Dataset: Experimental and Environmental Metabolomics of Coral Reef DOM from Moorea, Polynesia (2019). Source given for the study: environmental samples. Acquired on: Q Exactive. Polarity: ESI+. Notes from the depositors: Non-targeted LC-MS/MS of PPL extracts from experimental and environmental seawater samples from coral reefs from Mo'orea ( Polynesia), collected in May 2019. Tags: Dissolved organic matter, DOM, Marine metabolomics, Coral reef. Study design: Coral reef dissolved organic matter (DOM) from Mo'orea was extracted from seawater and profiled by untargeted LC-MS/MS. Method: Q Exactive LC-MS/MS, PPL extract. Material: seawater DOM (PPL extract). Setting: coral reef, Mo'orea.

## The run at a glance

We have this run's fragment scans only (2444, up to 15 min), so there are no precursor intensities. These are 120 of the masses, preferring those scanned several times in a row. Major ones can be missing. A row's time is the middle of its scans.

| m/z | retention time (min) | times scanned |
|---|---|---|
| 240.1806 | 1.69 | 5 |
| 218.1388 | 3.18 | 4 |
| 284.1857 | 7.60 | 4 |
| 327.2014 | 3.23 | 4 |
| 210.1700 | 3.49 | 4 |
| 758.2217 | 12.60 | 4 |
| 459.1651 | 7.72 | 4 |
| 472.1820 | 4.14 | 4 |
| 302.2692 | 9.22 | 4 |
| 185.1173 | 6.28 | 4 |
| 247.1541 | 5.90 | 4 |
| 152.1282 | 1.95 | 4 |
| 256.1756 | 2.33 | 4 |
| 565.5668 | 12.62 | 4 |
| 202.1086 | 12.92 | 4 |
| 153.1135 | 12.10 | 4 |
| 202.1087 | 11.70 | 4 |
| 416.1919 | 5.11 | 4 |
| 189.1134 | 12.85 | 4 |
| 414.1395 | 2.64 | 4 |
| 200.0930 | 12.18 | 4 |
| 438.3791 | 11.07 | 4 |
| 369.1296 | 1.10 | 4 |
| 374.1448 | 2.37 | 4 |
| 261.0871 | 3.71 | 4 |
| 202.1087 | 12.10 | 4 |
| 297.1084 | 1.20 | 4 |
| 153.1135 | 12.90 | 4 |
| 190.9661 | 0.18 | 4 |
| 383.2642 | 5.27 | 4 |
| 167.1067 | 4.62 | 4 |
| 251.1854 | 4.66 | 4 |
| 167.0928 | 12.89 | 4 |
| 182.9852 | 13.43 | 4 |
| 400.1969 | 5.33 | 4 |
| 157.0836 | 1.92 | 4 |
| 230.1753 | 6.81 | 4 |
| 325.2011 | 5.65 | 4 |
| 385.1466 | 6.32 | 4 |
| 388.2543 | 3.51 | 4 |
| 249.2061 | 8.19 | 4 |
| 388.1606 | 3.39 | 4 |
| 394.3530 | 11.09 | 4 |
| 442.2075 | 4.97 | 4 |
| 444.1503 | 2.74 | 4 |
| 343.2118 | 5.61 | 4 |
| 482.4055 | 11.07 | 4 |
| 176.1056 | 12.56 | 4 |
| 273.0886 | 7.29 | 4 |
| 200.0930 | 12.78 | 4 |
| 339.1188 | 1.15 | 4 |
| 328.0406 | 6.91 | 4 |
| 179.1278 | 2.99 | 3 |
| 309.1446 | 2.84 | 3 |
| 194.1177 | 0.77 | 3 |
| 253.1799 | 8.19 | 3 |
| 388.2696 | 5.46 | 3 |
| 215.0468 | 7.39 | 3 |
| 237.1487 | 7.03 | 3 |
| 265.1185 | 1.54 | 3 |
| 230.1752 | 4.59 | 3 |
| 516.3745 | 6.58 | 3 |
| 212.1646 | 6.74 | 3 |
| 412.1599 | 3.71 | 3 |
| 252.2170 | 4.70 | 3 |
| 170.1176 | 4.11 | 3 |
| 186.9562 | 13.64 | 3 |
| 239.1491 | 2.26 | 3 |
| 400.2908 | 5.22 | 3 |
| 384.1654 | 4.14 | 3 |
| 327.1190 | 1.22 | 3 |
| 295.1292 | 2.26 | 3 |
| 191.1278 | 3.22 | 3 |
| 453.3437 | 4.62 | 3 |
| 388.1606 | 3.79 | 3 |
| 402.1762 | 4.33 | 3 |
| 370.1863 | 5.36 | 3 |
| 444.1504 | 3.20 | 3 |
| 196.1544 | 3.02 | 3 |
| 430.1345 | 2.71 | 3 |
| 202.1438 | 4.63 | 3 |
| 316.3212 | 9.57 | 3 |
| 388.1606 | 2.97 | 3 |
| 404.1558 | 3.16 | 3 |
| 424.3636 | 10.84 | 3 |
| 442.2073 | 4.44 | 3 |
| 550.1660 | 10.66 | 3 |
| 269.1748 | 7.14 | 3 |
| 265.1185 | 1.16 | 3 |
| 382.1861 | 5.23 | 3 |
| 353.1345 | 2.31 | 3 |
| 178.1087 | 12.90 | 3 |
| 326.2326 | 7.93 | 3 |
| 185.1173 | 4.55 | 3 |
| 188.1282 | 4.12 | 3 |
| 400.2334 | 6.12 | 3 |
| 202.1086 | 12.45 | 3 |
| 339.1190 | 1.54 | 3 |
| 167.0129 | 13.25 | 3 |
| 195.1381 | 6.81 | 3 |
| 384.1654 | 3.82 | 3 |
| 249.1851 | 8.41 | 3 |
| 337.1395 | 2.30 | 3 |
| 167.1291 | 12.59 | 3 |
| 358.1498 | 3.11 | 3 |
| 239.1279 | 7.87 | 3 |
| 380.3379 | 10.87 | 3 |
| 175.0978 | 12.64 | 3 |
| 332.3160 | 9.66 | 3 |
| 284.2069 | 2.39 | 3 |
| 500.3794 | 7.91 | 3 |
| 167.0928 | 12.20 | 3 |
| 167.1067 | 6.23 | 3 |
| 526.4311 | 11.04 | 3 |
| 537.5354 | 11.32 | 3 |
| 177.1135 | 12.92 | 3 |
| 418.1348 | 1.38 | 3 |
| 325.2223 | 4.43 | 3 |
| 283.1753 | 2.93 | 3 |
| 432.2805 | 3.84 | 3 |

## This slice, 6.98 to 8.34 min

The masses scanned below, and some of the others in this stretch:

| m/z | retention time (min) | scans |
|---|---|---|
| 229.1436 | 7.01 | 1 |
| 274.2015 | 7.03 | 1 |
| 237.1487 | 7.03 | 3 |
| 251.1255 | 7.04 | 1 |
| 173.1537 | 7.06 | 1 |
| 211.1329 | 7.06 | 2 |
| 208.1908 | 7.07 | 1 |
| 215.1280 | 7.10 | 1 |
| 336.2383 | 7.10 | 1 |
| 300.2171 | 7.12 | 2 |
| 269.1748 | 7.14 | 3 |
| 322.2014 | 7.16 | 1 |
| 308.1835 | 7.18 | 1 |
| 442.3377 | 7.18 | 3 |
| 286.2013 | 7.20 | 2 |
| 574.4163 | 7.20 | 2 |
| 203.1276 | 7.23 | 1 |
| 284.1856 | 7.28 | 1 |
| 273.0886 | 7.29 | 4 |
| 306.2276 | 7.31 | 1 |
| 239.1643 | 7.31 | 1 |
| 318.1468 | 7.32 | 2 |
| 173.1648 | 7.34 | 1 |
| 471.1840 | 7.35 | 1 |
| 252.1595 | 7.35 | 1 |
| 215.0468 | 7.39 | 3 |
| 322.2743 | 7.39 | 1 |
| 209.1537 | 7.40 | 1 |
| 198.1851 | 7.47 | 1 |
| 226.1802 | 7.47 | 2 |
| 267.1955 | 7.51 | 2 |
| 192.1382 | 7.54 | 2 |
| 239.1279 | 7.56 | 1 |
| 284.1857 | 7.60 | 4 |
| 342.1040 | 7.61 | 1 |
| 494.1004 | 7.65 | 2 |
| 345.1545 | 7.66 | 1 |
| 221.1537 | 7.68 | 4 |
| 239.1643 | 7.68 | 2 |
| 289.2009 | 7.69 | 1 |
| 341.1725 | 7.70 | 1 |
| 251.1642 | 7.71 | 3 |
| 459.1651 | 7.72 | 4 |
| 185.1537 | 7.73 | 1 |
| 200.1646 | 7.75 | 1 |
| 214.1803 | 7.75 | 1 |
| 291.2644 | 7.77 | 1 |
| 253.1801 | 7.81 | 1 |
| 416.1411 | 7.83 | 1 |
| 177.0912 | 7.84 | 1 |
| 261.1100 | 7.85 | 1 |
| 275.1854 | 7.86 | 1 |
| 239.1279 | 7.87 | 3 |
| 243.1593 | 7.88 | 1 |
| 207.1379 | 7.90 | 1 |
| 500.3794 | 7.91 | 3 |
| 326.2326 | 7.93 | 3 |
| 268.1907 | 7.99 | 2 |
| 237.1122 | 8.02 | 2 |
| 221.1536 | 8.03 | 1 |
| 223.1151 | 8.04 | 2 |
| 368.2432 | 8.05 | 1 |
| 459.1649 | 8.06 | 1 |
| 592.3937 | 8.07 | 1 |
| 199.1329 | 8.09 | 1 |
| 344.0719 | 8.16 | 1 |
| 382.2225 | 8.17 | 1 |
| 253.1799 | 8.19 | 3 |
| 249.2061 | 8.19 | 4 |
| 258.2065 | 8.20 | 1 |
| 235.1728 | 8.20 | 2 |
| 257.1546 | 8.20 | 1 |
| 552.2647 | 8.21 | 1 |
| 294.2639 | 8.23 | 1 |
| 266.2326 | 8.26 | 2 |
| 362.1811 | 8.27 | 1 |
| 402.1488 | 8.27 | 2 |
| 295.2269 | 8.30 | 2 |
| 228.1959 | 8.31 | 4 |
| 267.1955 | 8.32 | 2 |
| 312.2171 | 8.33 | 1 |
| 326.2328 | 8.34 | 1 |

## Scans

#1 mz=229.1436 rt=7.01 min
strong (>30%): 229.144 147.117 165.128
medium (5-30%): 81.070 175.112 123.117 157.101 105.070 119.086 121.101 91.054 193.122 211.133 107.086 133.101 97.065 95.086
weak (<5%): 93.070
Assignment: C12H20O4, [M+H]+: FA 12:2;O2 or an isomer (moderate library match).
Peak assignments:
- m/z 81.070 C6H9+ (loss of C6H12O4)
- m/z 91.054 C7H7+
- m/z 93.070 C7H9+ (loss of C5H12O4)
- m/z 95.086 C7H11+ (loss of C5H10O4)
- m/z 97.065 C6H9O+ (loss of C6H12O3)
- m/z 105.070 C8H9+
- m/z 107.086 C8H11+ (loss of C4H10O4)
- m/z 119.086 C9H11+
- m/z 121.101 C9H13+ (loss of C3H8O4)
- m/z 123.117 C9H15+ (loss of C3H6O4)
- m/z 133.101 C10H13+
- m/z 147.117 C11H15+
- m/z 157.101 C12H13+
- m/z 165.128 C11H17O+ (loss of CH2O2 + H2O)
- m/z 175.112 C12H15O+ (loss of 3 H2O)
- m/z 193.122 C12H17O2+ (loss of 2 H2O)
- m/z 229.144 C12H21O4+ (precursor)

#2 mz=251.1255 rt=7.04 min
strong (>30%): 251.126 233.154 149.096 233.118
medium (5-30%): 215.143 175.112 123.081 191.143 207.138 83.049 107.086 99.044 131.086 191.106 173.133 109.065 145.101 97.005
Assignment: Elutes with scan 1, and the two masses fit one molecule, C12H20O4, as [M+H]+ there and [M+Na]+ here. That would make the ion C12H20NaO4+.
Peak assignments:
- m/z 83.049 C5H7O+ (loss of C7H13NaO3)
- m/z 99.044 C5H7O2+ (loss of C7H13NaO2)
- m/z 107.086 C8H11+ (loss of C4H9NaO4)
- m/z 109.065 C7H9O+ (loss of C5H11NaO3)
- m/z 123.081 C8H11O+ (loss of C4H9NaO3)
- m/z 131.086 C10H11+
- m/z 145.101 C11H13+
- m/z 149.096 C10H13O+
- m/z 175.112 C12H15O+
- m/z 191.106 C12H15O2+
- m/z 251.126 C12H20NaO4+ (precursor)

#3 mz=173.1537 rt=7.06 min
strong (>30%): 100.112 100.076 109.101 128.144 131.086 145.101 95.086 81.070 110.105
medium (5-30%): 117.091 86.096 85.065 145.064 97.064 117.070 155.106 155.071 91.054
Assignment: Losses from the precursor: C4H8 to 117.091. Fragments with one fitting formula: 128.144 C8H18N+, 117.091 C6H13O2+, 100.112 C6H14N+, 100.076 C5H10NO+, 85.065 C5H9O+. Formula: undetermined. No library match.

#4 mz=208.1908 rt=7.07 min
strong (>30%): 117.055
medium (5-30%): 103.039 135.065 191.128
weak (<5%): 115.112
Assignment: Best ion formula, uncertain: C10H26NO3+. A better scan would help confirm this. Much of the strong signal is not assigned to this ion.

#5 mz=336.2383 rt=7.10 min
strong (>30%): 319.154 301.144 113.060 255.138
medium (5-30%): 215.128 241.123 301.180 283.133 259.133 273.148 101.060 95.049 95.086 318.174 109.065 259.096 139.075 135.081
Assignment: Best ion formula, uncertain: C16H34NO6+. A better scan would help confirm this. Much of the strong signal is not assigned to this ion.

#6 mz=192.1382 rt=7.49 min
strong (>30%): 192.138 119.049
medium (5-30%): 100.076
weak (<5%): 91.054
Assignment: C12H17NO, seen as [M+H]+; assigned to DEET, CCN(CC)C(=O)c1cccc(C)c1. (p = 0.94). Likely class: Benzene and substituted derivatives.
Peak assignments:
- m/z 100.076 C5H10NO+ (piece *C(=O)N(CC)CC)
- m/z 119.049 C8H7O+ (piece *C(=O)c1cccc(C)c1)
- m/z 192.138 C12H18NO+ (precursor)
Ranked candidates for C12H17NO [M+H]+:
- DEET, CCN(CC)C(=O)c1cccc(C)c1 (0.94)
- not listed (0.06)

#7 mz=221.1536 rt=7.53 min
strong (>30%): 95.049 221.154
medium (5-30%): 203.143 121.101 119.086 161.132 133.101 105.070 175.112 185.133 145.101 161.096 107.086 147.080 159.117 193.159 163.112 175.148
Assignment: Ion formula C14H21O2+; adduct and structure open. (p = 1.00).
Peak assignments:
- m/z 95.049 C6H7O+ (loss of C8H14O)
- m/z 105.070 C8H9+ (loss of C6H12O2)
- m/z 107.086 C8H11+ (loss of C6H10O2)
- m/z 119.086 C9H11+ (loss of C5H10O2)
- m/z 121.101 C9H13+ (loss of C5H8O2)
- m/z 133.101 C10H13+ (loss of C4H8O2)
- m/z 145.101 C11H13+ (loss of C3H8O2)
- m/z 147.080 C10H11O+ (loss of C4H10O)
- m/z 159.117 C12H15+ (loss of C2H6O2)
- m/z 161.096 C11H13O+ (loss of C3H8O)
- m/z 161.132 C12H17+ (loss of C2H4O2)
- m/z 163.112 C11H15O+ (loss of C3H6O)
- m/z 175.112 C12H15O+ (loss of C2H6O)
- m/z 175.148 C13H19+ (loss of CH2O2)
- m/z 185.133 C14H17+ (loss of 2 H2O)
- m/z 193.159 C13H21O+ (loss of CO)
- m/z 203.143 C14H19O+ (loss of H2O)
- m/z 221.154 C14H21O2+ (precursor)

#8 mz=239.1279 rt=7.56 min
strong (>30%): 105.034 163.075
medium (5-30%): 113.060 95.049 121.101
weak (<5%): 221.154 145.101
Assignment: Likely formula C13H18O4 ([M+H]+, ion C13H19O4+). (p = 0.99).
Peak assignments:
- m/z 95.049 C6H7O+ (loss of C7H12O3)
- m/z 105.034 C7H5O+ (loss of C6H14O3)
- m/z 113.060 C6H9O2+ (loss of C7H10O2)
- m/z 121.101 C9H13+ (loss of C4H6O4)
- m/z 163.075 C10H11O2+ (loss of C3H8O2)

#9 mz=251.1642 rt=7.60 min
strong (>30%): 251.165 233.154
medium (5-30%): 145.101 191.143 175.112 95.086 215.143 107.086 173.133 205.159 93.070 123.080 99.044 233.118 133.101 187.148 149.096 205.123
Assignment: Likely formula C15H22O3 ([M+H]+, ion C15H23O3+). (p = 0.76).
Peak assignments:
- m/z 93.070 C7H9+ (loss of C8H14O3)
- m/z 95.086 C7H11+ (loss of C8H12O3)
- m/z 99.044 C5H7O2+ (loss of C10H16O)
- m/z 107.086 C8H11+ (loss of C7H12O3)
- m/z 123.080 C8H11O+ (loss of C7H12O2)
- m/z 133.101 C10H13+ (loss of C5H10O3)
- m/z 145.101 C11H13+ (loss of C4H10O3)
- m/z 149.096 C10H13O+ (loss of C5H10O2)
- m/z 173.133 C13H17+ (loss of C2H6O3)
- m/z 175.112 C12H15O+ (loss of C3H8O2)
- m/z 187.148 C14H19+ (loss of CH2O2 + H2O)
- m/z 191.143 C13H19O+ (loss of C2H4O2)
- m/z 205.123 C13H17O2+ (loss of C2H6O)
- m/z 205.159 C14H21O+ (loss of CH2O2)
- m/z 215.143 C15H19O+ (loss of 2 H2O)
- m/z 233.154 C15H21O2+ (loss of H2O)
- m/z 251.165 C15H23O3+ (precursor)

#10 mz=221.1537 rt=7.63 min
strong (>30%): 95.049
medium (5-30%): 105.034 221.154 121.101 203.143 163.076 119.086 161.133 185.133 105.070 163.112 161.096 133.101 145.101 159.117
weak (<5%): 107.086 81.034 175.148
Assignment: Ion formula C14H21O2+; adduct and structure open. (p = 1.00).
Peak assignments:
- m/z 81.034 C5H5O+ (loss of C9H16O)
- m/z 95.049 C6H7O+ (loss of C8H14O)
- m/z 105.034 C7H5O+ (loss of C7H16O)
- m/z 105.070 C8H9+ (loss of C6H12O2)
- m/z 107.086 C8H11+ (loss of C6H10O2)
- m/z 119.086 C9H11+ (loss of C5H10O2)
- m/z 121.101 C9H13+ (loss of C5H8O2)
- m/z 133.101 C10H13+ (loss of C4H8O2)
- m/z 145.101 C11H13+ (loss of C3H8O2)
- m/z 159.117 C12H15+ (loss of C2H6O2)
- m/z 161.096 C11H13O+ (loss of C3H8O)
- m/z 161.133 C12H17+ (loss of C2H4O2)
- m/z 163.076 C10H11O2+ (loss of C4H10)
- m/z 163.112 C11H15O+ (loss of C3H6O)
- m/z 185.133 C14H17+ (loss of 2 H2O)
- m/z 203.143 C14H19O+ (loss of H2O)
- m/z 221.154 C14H21O2+ (precursor)

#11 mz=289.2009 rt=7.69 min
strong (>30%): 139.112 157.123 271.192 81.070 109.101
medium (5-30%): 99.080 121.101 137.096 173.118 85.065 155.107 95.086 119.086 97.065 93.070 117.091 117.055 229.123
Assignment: Ion formula C15H29O5+; adduct and structure open. (p = 0.98).
Peak assignments:
- m/z 81.070 C6H9+
- m/z 85.065 C5H9O+
- m/z 93.070 C7H9+
- m/z 95.086 C7H11+ (loss of C8H18O5)
- m/z 97.065 C6H9O+ (loss of C9H20O4)
- m/z 99.080 C6H11O+ (loss of C9H18O4)
- m/z 109.101 C8H13+ (loss of C7H16O5)
- m/z 117.055 C5H9O3+ (loss of C10H20O2)
- m/z 117.091 C6H13O2+ (loss of C9H16O3)
- m/z 119.086 C9H11+
- m/z 121.101 C9H13+
- m/z 137.096 C9H13O+
- m/z 139.112 C9H15O+ (loss of C6H14O4)
- m/z 155.107 C9H15O2+ (loss of C6H14O3)
- m/z 157.123 C9H17O2+ (loss of C6H12O3)
- m/z 173.118 C9H17O3+ (loss of C6H12O2)
- m/z 271.192 C15H27O4+ (loss of H2O)

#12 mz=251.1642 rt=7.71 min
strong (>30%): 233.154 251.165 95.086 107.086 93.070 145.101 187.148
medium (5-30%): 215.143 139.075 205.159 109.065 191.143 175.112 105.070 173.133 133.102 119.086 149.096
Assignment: Ion formula C15H23O3+; adduct and structure open. (p = 1.00).
Peak assignments:
- m/z 93.070 C7H9+ (loss of C8H14O3)
- m/z 95.086 C7H11+ (loss of C8H12O3)
- m/z 105.070 C8H9+ (loss of C7H14O3)
- m/z 107.086 C8H11+ (loss of C7H12O3)
- m/z 109.065 C7H9O+ (loss of C8H14O2)
- m/z 119.086 C9H11+ (loss of C6H12O3)
- m/z 133.102 C10H13+ (loss of C5H10O3)
- m/z 139.075 C8H11O2+ (loss of C7H12O)
- m/z 145.101 C11H13+ (loss of C4H10O3)
- m/z 149.096 C10H13O+ (loss of C5H10O2)
- m/z 173.133 C13H17+ (loss of C2H6O3)
- m/z 175.112 C12H15O+ (loss of C3H8O2)
- m/z 187.148 C14H19+ (loss of CH2O2 + H2O)
- m/z 191.143 C13H19O+ (loss of C2H4O2)
- m/z 205.159 C14H21O+ (loss of CH2O2)
- m/z 215.143 C15H19O+ (loss of 2 H2O)
- m/z 233.154 C15H21O2+ (loss of H2O)
- m/z 251.165 C15H23O3+ (precursor)

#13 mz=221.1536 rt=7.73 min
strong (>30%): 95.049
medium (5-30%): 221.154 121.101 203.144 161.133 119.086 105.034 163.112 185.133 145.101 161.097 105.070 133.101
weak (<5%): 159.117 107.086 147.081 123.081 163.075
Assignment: Ion formula C14H21O2+; adduct and structure open. (p = 1.00).
Peak assignments:
- m/z 95.049 C6H7O+ (loss of C8H14O)
- m/z 105.034 C7H5O+ (loss of C7H16O)
- m/z 105.070 C8H9+ (loss of C6H12O2)
- m/z 107.086 C8H11+ (loss of C6H10O2)
- m/z 119.086 C9H11+ (loss of C5H10O2)
- m/z 121.101 C9H13+ (loss of C5H8O2)
- m/z 123.081 C8H11O+ (loss of C6H10O)
- m/z 133.101 C10H13+ (loss of C4H8O2)
- m/z 145.101 C11H13+ (loss of C3H8O2)
- m/z 147.081 C10H11O+ (loss of C4H10O)
- m/z 159.117 C12H15+ (loss of C2H6O2)
- m/z 161.097 C11H13O+ (loss of C3H8O)
- m/z 161.133 C12H17+ (loss of C2H4O2)
- m/z 163.112 C11H15O+ (loss of C3H6O)
- m/z 185.133 C14H17+ (loss of 2 H2O)
- m/z 203.144 C14H19O+ (loss of H2O)
- m/z 221.154 C14H21O2+ (precursor)

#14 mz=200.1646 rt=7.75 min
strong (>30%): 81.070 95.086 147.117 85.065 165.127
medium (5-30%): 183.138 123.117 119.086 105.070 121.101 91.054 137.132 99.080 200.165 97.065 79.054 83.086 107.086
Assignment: Ion formula C11H22NO2+; adduct and structure open. (p = 0.96).
Peak assignments:
- m/z 79.054 C6H7+
- m/z 81.070 C6H9+ (loss of C5H13NO2)
- m/z 83.086 C6H11+ (loss of C5H11NO2)
- m/z 85.065 C5H9O+ (loss of C6H13NO)
- m/z 91.054 C7H7+
- m/z 95.086 C7H11+ (loss of C4H11NO2)
- m/z 97.065 C6H9O+ (loss of C5H13NO)
- m/z 99.080 C6H11O+ (loss of C5H11NO)
- m/z 105.070 C8H9+
- m/z 107.086 C8H11+
- m/z 119.086 C9H11+
- m/z 121.101 C9H13+
- m/z 123.117 C9H15+ (loss of C2H7NO2)
- m/z 137.132 C10H17+ (loss of CH5NO2)
- m/z 147.117 C11H15+ (loss of 2 H2O + NH3)
- m/z 165.127 C11H17O+ (loss of H2O + NH3)
- m/z 183.138 C11H19O2+ (loss of NH3)
- m/z 200.165 C11H22NO2+ (precursor)

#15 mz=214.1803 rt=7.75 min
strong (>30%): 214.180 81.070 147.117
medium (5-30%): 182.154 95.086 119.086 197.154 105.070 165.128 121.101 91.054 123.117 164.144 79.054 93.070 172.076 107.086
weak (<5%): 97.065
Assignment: Ion formula C12H24NO2+; adduct and structure open. (p = 1.00).
Peak assignments:
- m/z 79.054 C6H7+
- m/z 81.070 C6H9+ (loss of C6H15NO2)
- m/z 91.054 C7H7+
- m/z 93.070 C7H9+
- m/z 95.086 C7H11+ (loss of C5H13NO2)
- m/z 97.065 C6H9O+ (loss of C6H15NO)
- m/z 105.070 C8H9+
- m/z 107.086 C8H11+
- m/z 119.086 C9H11+
- m/z 121.101 C9H13+
- m/z 123.117 C9H15+ (loss of C3H9NO2)
- m/z 147.117 C11H15+
- m/z 164.144 C11H18N+
- m/z 165.128 C11H17O+
- m/z 182.154 C11H20NO+ (loss of CH4O)
- m/z 197.154 C12H21O2+ (loss of NH3)
- m/z 214.180 C12H24NO2+ (precursor)

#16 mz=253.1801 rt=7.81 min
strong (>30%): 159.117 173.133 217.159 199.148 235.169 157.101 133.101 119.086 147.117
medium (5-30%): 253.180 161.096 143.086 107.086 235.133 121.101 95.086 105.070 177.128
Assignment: Ion formula C15H25O3+; adduct and structure open. (p = 1.00).
Peak assignments:
- m/z 95.086 C7H11+ (loss of C8H14O3)
- m/z 105.070 C8H9+ (loss of C7H16O3)
- m/z 107.086 C8H11+ (loss of C7H14O3)
- m/z 119.086 C9H11+ (loss of C6H14O3)
- m/z 121.101 C9H13+ (loss of C6H12O3)
- m/z 133.101 C10H13+ (loss of C5H12O3)
- m/z 147.117 C11H15+ (loss of C4H10O3)
- m/z 157.101 C12H13+
- m/z 159.117 C12H15+
- m/z 173.133 C13H17+
- m/z 177.128 C12H17O+ (loss of C3H8O2)
- m/z 199.148 C15H19+ (loss of 3 H2O)
- m/z 217.159 C15H21O+ (loss of 2 H2O)
- m/z 235.169 C15H23O2+ (loss of H2O)
- m/z 253.180 C15H25O3+ (precursor)

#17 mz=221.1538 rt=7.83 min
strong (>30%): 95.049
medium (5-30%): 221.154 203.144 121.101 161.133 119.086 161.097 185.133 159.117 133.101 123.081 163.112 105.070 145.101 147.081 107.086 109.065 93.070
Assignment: Ion formula C14H21O2+; adduct and structure open. (p = 1.00).
Peak assignments:
- m/z 93.070 C7H9+ (loss of C7H12O2)
- m/z 95.049 C6H7O+ (loss of C8H14O)
- m/z 105.070 C8H9+ (loss of C6H12O2)
- m/z 107.086 C8H11+ (loss of C6H10O2)
- m/z 109.065 C7H9O+ (loss of C7H12O)
- m/z 119.086 C9H11+ (loss of C5H10O2)
- m/z 121.101 C9H13+ (loss of C5H8O2)
- m/z 123.081 C8H11O+ (loss of C6H10O)
- m/z 133.101 C10H13+ (loss of C4H8O2)
- m/z 145.101 C11H13+ (loss of C3H8O2)
- m/z 147.081 C10H11O+ (loss of C4H10O)
- m/z 159.117 C12H15+ (loss of C2H6O2)
- m/z 161.097 C11H13O+ (loss of C3H8O)
- m/z 161.133 C12H17+ (loss of C2H4O2)
- m/z 163.112 C11H15O+ (loss of C3H6O)
- m/z 185.133 C14H17+ (loss of 2 H2O)
- m/z 203.144 C14H19O+ (loss of H2O)
- m/z 221.154 C14H21O2+ (precursor)

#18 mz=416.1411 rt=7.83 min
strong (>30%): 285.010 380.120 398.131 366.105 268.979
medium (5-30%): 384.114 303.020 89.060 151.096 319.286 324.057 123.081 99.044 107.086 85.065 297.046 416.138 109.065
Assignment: Losses from the precursor: H2O to 398.131, CH4O to 384.114, 2 H2O to 380.120. Fragments with one fitting formula: 151.096 C6H15O4+, 123.081 C8H11O+, 109.065 C7H9O+, 107.086 C8H11+, 99.044 C5H7O2+, 89.060 C4H9O2+, 85.065 C5H9O+. Formula: undetermined. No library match.

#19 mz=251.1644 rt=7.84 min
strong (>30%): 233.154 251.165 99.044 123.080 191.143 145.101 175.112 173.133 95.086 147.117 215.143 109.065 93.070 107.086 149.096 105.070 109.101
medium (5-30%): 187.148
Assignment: Likely formula C15H22O3 ([M+H]+, ion C15H23O3+). (p = 0.86).
Peak assignments:
- m/z 93.070 C7H9+ (loss of C8H14O3)
- m/z 95.086 C7H11+ (loss of C8H12O3)
- m/z 99.044 C5H7O2+ (loss of C10H16O)
- m/z 105.070 C8H9+ (loss of C7H14O3)
- m/z 107.086 C8H11+ (loss of C7H12O3)
- m/z 109.065 C7H9O+ (loss of C8H14O2)
- m/z 109.101 C8H13+ (loss of C7H10O3)
- m/z 123.080 C8H11O+ (loss of C7H12O2)
- m/z 145.101 C11H13+ (loss of C4H10O3)
- m/z 147.117 C11H15+ (loss of C4H8O3)
- m/z 149.096 C10H13O+ (loss of C5H10O2)
- m/z 173.133 C13H17+ (loss of C2H6O3)
- m/z 175.112 C12H15O+ (loss of C3H8O2)
- m/z 187.148 C14H19+ (loss of CH2O2 + H2O)
- m/z 191.143 C13H19O+ (loss of C2H4O2)
- m/z 215.143 C15H19O+ (loss of 2 H2O)
- m/z 233.154 C15H21O2+ (loss of H2O)
- m/z 251.165 C15H23O3+ (precursor)

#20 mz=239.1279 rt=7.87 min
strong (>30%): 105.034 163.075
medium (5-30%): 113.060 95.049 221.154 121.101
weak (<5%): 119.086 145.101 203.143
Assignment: Likely formula C13H18O4 ([M+H]+, ion C13H19O4+). (p = 0.99).
Peak assignments:
- m/z 95.049 C6H7O+ (loss of C7H12O3)
- m/z 105.034 C7H5O+ (loss of C6H14O3)
- m/z 113.060 C6H9O2+ (loss of C7H10O2)
- m/z 119.086 C9H11+ (loss of C4H8O4)
- m/z 121.101 C9H13+ (loss of C4H6O4)
- m/z 163.075 C10H11O2+ (loss of C3H8O2)

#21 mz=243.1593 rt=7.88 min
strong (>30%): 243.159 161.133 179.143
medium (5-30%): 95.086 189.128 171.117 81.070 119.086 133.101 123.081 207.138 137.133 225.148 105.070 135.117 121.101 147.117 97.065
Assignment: A weak lead: FA 13:2;O2, C13H22O4, [M+H]+. (p = 0.51).
Peak assignments:
- m/z 81.070 C6H9+ (loss of C7H14O4)
- m/z 95.086 C7H11+ (loss of C6H12O4)
- m/z 97.065 C6H9O+ (loss of C7H14O3)
- m/z 105.070 C8H9+
- m/z 119.086 C9H11+
- m/z 121.101 C9H13+ (loss of C4H10O4)
- m/z 123.081 C8H11O+ (loss of C5H12O3)
- m/z 133.101 C10H13+
- m/z 135.117 C10H15+ (loss of C3H8O4)
- m/z 137.133 C10H17+ (loss of C3H6O4)
- m/z 147.117 C11H15+
- m/z 161.133 C12H17+
- m/z 171.117 C13H15+
- m/z 179.143 C12H19O+ (loss of CH2O2 + H2O)
- m/z 189.128 C13H17O+ (loss of 3 H2O)
- m/z 207.138 C13H19O2+ (loss of 2 H2O)
- m/z 225.148 C13H21O3+ (loss of H2O)
- m/z 243.159 C13H23O4+ (precursor)

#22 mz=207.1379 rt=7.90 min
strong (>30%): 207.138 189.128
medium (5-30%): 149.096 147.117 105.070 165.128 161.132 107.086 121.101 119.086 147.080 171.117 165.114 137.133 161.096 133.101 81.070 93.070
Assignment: Elutes with scan 21, and the two masses fit one molecule, C13H22O4, as [M+H]+ there and [M+H-2H2O]+ here. So this ion is probably C13H19O2+.
Peak assignments:
- m/z 81.070 C6H9+ (loss of C7H10O2)
- m/z 93.070 C7H9+ (loss of C6H10O2)
- m/z 105.070 C8H9+ (loss of C5H10O2)
- m/z 107.086 C8H11+ (loss of C5H8O2)
- m/z 119.086 C9H11+ (loss of C4H8O2)
- m/z 121.101 C9H13+ (loss of C4H6O2)
- m/z 133.101 C10H13+ (loss of C3H6O2)
- m/z 137.133 C10H17+ (loss of C3H2O2)
- m/z 147.080 C10H11O+ (loss of C3H8O)
- m/z 147.117 C11H15+ (loss of C2H4O2)
- m/z 149.096 C10H13O+ (loss of C3H6O)
- m/z 161.096 C11H13O+ (loss of C2H6O)
- m/z 161.132 C12H17+ (loss of CH2O2)
- m/z 165.128 C11H17O+ (loss of C2H2O)
- m/z 171.117 C13H15+ (loss of 2 H2O)
- m/z 189.128 C13H17O+ (loss of H2O)
- m/z 207.138 C13H19O2+ (precursor)

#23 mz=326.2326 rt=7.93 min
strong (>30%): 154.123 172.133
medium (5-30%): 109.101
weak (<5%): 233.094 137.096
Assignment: Ion formula C18H32NO4+; adduct and structure open. (p = 1.00).
Peak assignments:
- m/z 109.101 C8H13+
- m/z 154.123 C9H16NO+ (loss of C9H16O3)
- m/z 172.133 C9H18NO2+ (loss of C9H14O2)

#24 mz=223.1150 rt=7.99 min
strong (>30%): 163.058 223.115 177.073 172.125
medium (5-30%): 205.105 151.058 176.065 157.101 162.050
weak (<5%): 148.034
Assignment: Ion formula C13H19OS+; adduct and structure open. (p = 1.00).
Peak assignments:
- m/z 151.058 C9H11S+ (loss of C4H8O)
- m/z 157.101 C12H13+
- m/z 163.058 C10H11S+ (loss of C3H8O)
- m/z 172.125 C13H16+•
- m/z 176.065 C11H12S+•
- m/z 177.073 C11H13S+ (loss of C2H6O)
- m/z 205.105 C13H17S+ (loss of H2O)
- m/z 223.115 C13H19OS+ (precursor)

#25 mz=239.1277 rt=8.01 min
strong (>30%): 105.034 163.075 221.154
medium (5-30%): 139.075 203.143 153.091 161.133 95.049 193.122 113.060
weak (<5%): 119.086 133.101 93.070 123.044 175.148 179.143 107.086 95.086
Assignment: Likely formula C13H18O4 ([M+H]+, ion C13H19O4+). (p = 0.94).
Peak assignments:
- m/z 93.070 C7H9+ (loss of C6H10O4)
- m/z 95.049 C6H7O+ (loss of C7H12O3)
- m/z 95.086 C7H11+ (loss of C6H8O4)
- m/z 105.034 C7H5O+ (loss of C6H14O3)
- m/z 107.086 C8H11+ (loss of C5H8O4)
- m/z 113.060 C6H9O2+ (loss of C7H10O2)
- m/z 119.086 C9H11+ (loss of C4H8O4)
- m/z 123.044 C7H7O2+ (loss of C6H12O2)
- m/z 133.101 C10H13+ (loss of C3H6O4)
- m/z 139.075 C8H11O2+ (loss of C5H8O2)
- m/z 153.091 C9H13O2+ (loss of C4H6O2)
- m/z 161.133 C12H17+ (loss of CH2O4)
- m/z 163.075 C10H11O2+ (loss of C3H8O2)
- m/z 193.122 C12H17O2+ (loss of CH2O2)

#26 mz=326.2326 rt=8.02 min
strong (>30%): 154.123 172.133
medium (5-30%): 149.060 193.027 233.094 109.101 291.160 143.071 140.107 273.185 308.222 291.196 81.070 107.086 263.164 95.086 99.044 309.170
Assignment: Ion formula C18H32NO4+; adduct and structure open. (p = 1.00).
Peak assignments:
- m/z 81.070 C6H9+
- m/z 95.086 C7H11+
- m/z 99.044 C5H7O2+
- m/z 107.086 C8H11+
- m/z 109.101 C8H13+
- m/z 140.107 C8H14NO+ (loss of C10H18O3)
- m/z 143.071 C7H11O3+ (loss of C11H21NO)
- m/z 149.060 C9H9O2+
- m/z 154.123 C9H16NO+ (loss of C9H16O3)
- m/z 172.133 C9H18NO2+ (loss of C9H14O2)
- m/z 263.164 C16H23O3+
- m/z 273.185 C18H25O2+ (loss of 2 H2O + NH3)
- m/z 291.196 C18H27O3+ (loss of H2O + NH3)
- m/z 308.222 C18H30NO3+ (loss of H2O)

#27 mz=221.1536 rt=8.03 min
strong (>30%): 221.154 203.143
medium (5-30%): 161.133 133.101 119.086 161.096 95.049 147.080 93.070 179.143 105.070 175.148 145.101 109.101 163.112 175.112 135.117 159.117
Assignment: Ion formula C14H21O2+; adduct and structure open. (p = 0.99).
Peak assignments:
- m/z 93.070 C7H9+ (loss of C7H12O2)
- m/z 95.049 C6H7O+ (loss of C8H14O)
- m/z 105.070 C8H9+ (loss of C6H12O2)
- m/z 109.101 C8H13+ (loss of C6H8O2)
- m/z 119.086 C9H11+ (loss of C5H10O2)
- m/z 133.101 C10H13+ (loss of C4H8O2)
- m/z 135.117 C10H15+ (loss of C4H6O2)
- m/z 145.101 C11H13+ (loss of C3H8O2)
- m/z 147.080 C10H11O+ (loss of C4H10O)
- m/z 159.117 C12H15+ (loss of C2H6O2)
- m/z 161.096 C11H13O+ (loss of C3H8O)
- m/z 161.133 C12H17+ (loss of C2H4O2)
- m/z 163.112 C11H15O+ (loss of C3H6O)
- m/z 175.112 C12H15O+ (loss of C2H6O)
- m/z 175.148 C13H19+ (loss of CH2O2)
- m/z 179.143 C12H19O+ (loss of C2H2O)
- m/z 203.143 C14H19O+ (loss of H2O)
- m/z 221.154 C14H21O2+ (precursor)

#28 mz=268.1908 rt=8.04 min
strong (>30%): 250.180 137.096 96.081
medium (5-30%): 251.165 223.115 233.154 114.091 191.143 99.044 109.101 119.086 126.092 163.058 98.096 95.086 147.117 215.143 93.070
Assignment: Ion formula C15H26NO3+; adduct and structure open. (p = 1.00).
Peak assignments:
- m/z 93.070 C7H9+ (loss of C8H17NO3)
- m/z 95.086 C7H11+ (loss of C8H15NO3)
- m/z 96.081 C6H10N+ (loss of C9H16O3)
- m/z 98.096 C6H12N+ (loss of C9H14O3)
- m/z 99.044 C5H7O2+ (loss of C10H19NO)
- m/z 109.101 C8H13+ (loss of C7H13NO3)
- m/z 114.091 C6H12NO+ (loss of C9H14O2)
- m/z 119.086 C9H11+ (loss of C6H15NO3)
- m/z 126.092 C7H12NO+ (loss of C8H14O2)
- m/z 137.096 C9H13O+ (loss of C6H13NO2)
- m/z 147.117 C11H15+ (loss of C4H11NO3)
- m/z 191.143 C13H19O+ (loss of C2H7NO2)
- m/z 215.143 C15H19O+ (loss of 2 H2O + NH3)
- m/z 233.154 C15H21O2+ (loss of H2O + NH3)
- m/z 250.180 C15H24NO2+ (loss of H2O)
- m/z 251.165 C15H23O3+ (loss of NH3)

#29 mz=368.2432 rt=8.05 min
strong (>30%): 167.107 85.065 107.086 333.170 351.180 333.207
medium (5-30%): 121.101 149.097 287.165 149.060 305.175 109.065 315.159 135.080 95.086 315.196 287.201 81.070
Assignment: Likely formula C20H30O5 ([M+NH4]+, ion C20H34NO5+). (p = 0.98).
Peak assignments:
- m/z 81.070 C6H9+
- m/z 85.065 C5H9O+
- m/z 95.086 C7H11+
- m/z 107.086 C8H11+
- m/z 109.065 C7H9O+
- m/z 121.101 C9H13+
- m/z 135.080 C9H11O+
- m/z 149.060 C9H9O2+
- m/z 149.097 C10H13O+
- m/z 167.107 C10H15O2+
- m/z 287.165 C18H23O3+
- m/z 287.201 C19H27O2+
- m/z 305.175 C18H25O4+
- m/z 315.196 C20H27O3+ (loss of 2 H2O + NH3)
- m/z 333.207 C20H29O4+ (loss of H2O + NH3)

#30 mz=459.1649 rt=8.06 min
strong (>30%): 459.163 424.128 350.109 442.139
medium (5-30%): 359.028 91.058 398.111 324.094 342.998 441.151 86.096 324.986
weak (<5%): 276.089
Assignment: Level 4: C26H23FN4OS | [M+H]+.
Peak assignments:
- m/z 86.096 C5H12N+
- m/z 91.058 C4H11S+
- m/z 324.094 C21H11FN3+ (loss of C5H13NOS)
- m/z 350.109 C23H13FN3+
- m/z 398.111 C24H17FN3S+ (loss of C2H7NO)
- m/z 424.128 C26H19FN3S+ (loss of H2O + NH3)
- m/z 442.139 C26H21FN3OS+ (loss of NH3)
- m/z 459.163 C26H24FN4OS+ (precursor)

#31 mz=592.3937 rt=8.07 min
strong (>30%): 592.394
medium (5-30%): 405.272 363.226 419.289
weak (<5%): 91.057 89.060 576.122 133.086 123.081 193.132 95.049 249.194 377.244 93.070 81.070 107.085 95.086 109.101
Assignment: Best ion formula, uncertain: C30H55N3NaO7+. This ion alone may not settle the call. (p = 0.74).
Peak assignments:
- m/z 81.070 C6H9+
- m/z 93.070 C7H9+
- m/z 95.049 C6H7O+
- m/z 123.081 C8H11O+
- m/z 193.132 C9H18N2NaO+
- m/z 249.194 C13H26N2NaO+
- m/z 363.226 C18H32N2NaO4+
- m/z 377.244 C21H33N2O4+
- m/z 405.272 C21H38N2NaO4+ (loss of C9H17NO3)
- m/z 419.289 C22H40N2NaO4+ (loss of C8H15NO3)
- m/z 592.394 C30H55N3NaO7+ (precursor)

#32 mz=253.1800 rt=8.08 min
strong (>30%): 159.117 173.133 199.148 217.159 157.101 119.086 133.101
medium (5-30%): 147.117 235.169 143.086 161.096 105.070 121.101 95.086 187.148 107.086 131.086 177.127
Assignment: Ion formula C15H25O3+; adduct and structure open. (p = 1.00).
Peak assignments:
- m/z 95.086 C7H11+ (loss of C8H14O3)
- m/z 105.070 C8H9+ (loss of C7H16O3)
- m/z 107.086 C8H11+ (loss of C7H14O3)
- m/z 119.086 C9H11+ (loss of C6H14O3)
- m/z 121.101 C9H13+ (loss of C6H12O3)
- m/z 131.086 C10H11+
- m/z 133.101 C10H13+ (loss of C5H12O3)
- m/z 147.117 C11H15+ (loss of C4H10O3)
- m/z 157.101 C12H13+
- m/z 159.117 C12H15+
- m/z 173.133 C13H17+
- m/z 177.127 C12H17O+ (loss of C3H8O2)
- m/z 187.148 C14H19+
- m/z 199.148 C15H19+ (loss of 3 H2O)
- m/z 217.159 C15H21O+ (loss of 2 H2O)
- m/z 235.169 C15H23O2+ (loss of H2O)

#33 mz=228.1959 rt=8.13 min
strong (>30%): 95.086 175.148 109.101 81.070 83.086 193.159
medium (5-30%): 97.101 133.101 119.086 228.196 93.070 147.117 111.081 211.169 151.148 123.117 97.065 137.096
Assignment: Ion formula C13H26NO2+; adduct and structure open. (p = 1.00).
Peak assignments:
- m/z 81.070 C6H9+ (loss of C7H17NO2)
- m/z 83.086 C6H11+ (loss of C7H15NO2)
- m/z 93.070 C7H9+
- m/z 95.086 C7H11+ (loss of C6H15NO2)
- m/z 97.065 C6H9O+ (loss of C7H17NO)
- m/z 97.101 C7H13+ (loss of C6H13NO2)
- m/z 109.101 C8H13+ (loss of C5H13NO2)
- m/z 111.081 C7H11O+ (loss of C6H15NO)
- m/z 119.086 C9H11+
- m/z 123.117 C9H15+ (loss of C4H11NO2)
- m/z 133.101 C10H13+
- m/z 147.117 C11H15+
- m/z 151.148 C11H19+ (loss of C2H7NO2)
- m/z 175.148 C13H19+ (loss of 2 H2O + NH3)
- m/z 193.159 C13H21O+ (loss of H2O + NH3)
- m/z 211.169 C13H23O2+ (loss of NH3)
- m/z 228.196 C13H26NO2+ (precursor)

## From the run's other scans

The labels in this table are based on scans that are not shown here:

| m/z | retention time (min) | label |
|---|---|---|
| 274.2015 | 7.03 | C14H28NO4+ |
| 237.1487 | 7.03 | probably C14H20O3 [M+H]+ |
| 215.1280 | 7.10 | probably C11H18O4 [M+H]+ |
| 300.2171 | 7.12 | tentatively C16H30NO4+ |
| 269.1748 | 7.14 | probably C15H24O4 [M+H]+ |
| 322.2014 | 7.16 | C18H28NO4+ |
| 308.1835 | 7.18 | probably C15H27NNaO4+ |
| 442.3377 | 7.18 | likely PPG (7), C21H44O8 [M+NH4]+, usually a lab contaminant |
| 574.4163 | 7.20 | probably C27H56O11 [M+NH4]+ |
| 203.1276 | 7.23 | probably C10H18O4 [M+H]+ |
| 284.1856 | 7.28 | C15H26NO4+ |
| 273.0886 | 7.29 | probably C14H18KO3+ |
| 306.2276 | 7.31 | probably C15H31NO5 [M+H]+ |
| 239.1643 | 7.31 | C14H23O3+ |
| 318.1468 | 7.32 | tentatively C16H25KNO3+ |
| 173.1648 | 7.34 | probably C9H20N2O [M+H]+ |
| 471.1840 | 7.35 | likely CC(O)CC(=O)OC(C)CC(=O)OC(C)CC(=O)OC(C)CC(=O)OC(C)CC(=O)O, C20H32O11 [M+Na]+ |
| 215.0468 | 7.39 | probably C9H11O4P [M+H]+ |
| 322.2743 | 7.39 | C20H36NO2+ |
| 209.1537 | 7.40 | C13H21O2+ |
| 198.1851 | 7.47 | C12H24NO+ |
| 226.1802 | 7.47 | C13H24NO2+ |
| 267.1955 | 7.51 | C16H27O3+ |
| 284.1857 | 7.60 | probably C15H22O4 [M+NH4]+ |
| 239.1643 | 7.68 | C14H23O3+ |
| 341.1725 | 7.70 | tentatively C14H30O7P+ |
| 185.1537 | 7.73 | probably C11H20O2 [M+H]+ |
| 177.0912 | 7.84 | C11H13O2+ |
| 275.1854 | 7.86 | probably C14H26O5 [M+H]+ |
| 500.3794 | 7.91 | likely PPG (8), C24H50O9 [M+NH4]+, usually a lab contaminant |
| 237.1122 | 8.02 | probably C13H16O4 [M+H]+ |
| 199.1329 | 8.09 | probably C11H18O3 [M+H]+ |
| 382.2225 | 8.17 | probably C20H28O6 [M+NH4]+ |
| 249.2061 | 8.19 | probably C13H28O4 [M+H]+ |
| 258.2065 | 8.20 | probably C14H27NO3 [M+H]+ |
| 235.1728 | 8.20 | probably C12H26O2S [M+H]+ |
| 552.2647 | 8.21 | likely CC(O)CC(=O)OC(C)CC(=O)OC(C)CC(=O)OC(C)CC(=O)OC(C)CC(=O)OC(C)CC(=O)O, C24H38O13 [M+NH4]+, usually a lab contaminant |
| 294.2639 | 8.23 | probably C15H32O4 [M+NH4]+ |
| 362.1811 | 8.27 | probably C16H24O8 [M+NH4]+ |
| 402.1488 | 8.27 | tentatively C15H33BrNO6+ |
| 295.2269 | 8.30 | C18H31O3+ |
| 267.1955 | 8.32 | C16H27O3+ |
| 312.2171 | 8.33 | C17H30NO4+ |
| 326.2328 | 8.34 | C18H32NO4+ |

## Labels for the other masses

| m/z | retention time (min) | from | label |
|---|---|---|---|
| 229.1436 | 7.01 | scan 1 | tentatively FA 12:2;O2 or an isomer, C12H20O4 [M+H]+ |
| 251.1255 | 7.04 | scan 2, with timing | probably [M+Na]+ of the molecule that gives 229.1436 (tentatively FA 12:2;O2 or an isomer) |
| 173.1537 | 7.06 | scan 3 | unlabelled |
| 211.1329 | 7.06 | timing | probably [M+H-H2O]+ of the molecule that gives 229.1436 (tentatively FA 12:2;O2 or an isomer) |
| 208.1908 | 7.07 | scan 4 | tentatively C10H26NO3+ (the spectrum may be mixed) |
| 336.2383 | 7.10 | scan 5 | tentatively C16H34NO6+ (the spectrum may be mixed) |
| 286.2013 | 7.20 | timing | probably [M+NH4]+ of the molecule that gives 269.1748 (C15H24O4) |
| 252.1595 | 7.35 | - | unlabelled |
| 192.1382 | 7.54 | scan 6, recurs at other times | DEET, C12H17NO [M+H]+ (perhaps background, or a peak's tail) |
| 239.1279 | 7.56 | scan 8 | probably C13H18O4 [M+H]+ |
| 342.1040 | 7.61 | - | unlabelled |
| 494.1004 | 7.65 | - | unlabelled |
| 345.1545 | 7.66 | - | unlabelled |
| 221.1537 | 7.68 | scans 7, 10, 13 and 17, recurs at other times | C14H21O2+ (perhaps background, or a peak's tail) |
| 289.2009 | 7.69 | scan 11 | C15H29O5+ |
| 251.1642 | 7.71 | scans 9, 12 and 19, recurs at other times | probably C15H22O3 [M+H]+ (perhaps background, or a peak's tail) |
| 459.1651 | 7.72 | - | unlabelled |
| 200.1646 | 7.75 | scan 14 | C11H22NO2+ |
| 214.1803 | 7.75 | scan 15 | C12H24NO2+ |
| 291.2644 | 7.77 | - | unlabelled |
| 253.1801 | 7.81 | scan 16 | C15H25O3+ |
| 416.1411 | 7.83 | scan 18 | unlabelled |
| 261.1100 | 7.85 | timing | probably [M+Na]+ of the molecule that gives 239.1279 (C13H18O4) |
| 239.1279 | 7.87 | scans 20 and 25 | probably C13H18O4 [M+H]+ |
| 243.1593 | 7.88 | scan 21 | tentatively FA 13:2;O2, C13H22O4 [M+H]+ |
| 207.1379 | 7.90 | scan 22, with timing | probably [M+H-2H2O]+ of the molecule that gives 243.1593 (tentatively FA 13:2;O2) |
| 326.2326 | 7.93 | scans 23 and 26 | C18H32NO4+ |
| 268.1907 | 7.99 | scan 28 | C15H26NO3+ |
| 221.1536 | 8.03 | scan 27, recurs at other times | C14H21O2+ (perhaps background, or a peak's tail) |
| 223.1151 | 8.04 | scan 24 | C13H19OS+ |
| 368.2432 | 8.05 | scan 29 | probably C20H30O5 [M+NH4]+ |
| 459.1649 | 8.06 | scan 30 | probably C26H23FN4OS [M+H]+ |
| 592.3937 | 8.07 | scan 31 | tentatively C30H55N3NaO7+ |
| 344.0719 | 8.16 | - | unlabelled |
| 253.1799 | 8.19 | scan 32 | C15H25O3+ |
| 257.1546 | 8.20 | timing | probably [M+Na]+ of the molecule that gives 235.1728 (C12H26O2S) |
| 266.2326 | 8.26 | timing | probably [M+NH4]+ of the molecule that gives 249.2061 (C13H28O4) |
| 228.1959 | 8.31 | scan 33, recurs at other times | C13H26NO2+ (perhaps background, or a peak's tail) |

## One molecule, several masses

- At 7.01 min, 3 masses probably come from one molecule, tentatively FA 12:2;O2 or an isomer (C12H20O4): 229.1436 [M+H]+, 251.1255 [M+Na]+ and 211.1329 [M+H-H2O]+.
- At 7.14 min, 2 masses probably come from one molecule, C15H24O4: 269.1748 [M+H]+ and 286.2013 [M+NH4]+.
- At 7.87 min, 2 masses probably come from one molecule, C13H18O4: 239.1279 [M+H]+ and 261.1100 [M+Na]+.
- At 7.88 min, 2 masses probably come from one molecule, tentatively FA 13:2;O2 (C13H22O4): 243.1593 [M+H]+ and 207.1379 [M+H-2H2O]+.
- At 8.19 min, 2 masses probably come from one molecule, C13H28O4: 249.2061 [M+H]+ and 266.2326 [M+NH4]+.
- At 8.20 min, 2 masses probably come from one molecule, C12H26O2S: 235.1728 [M+H]+ and 257.1546 [M+Na]+.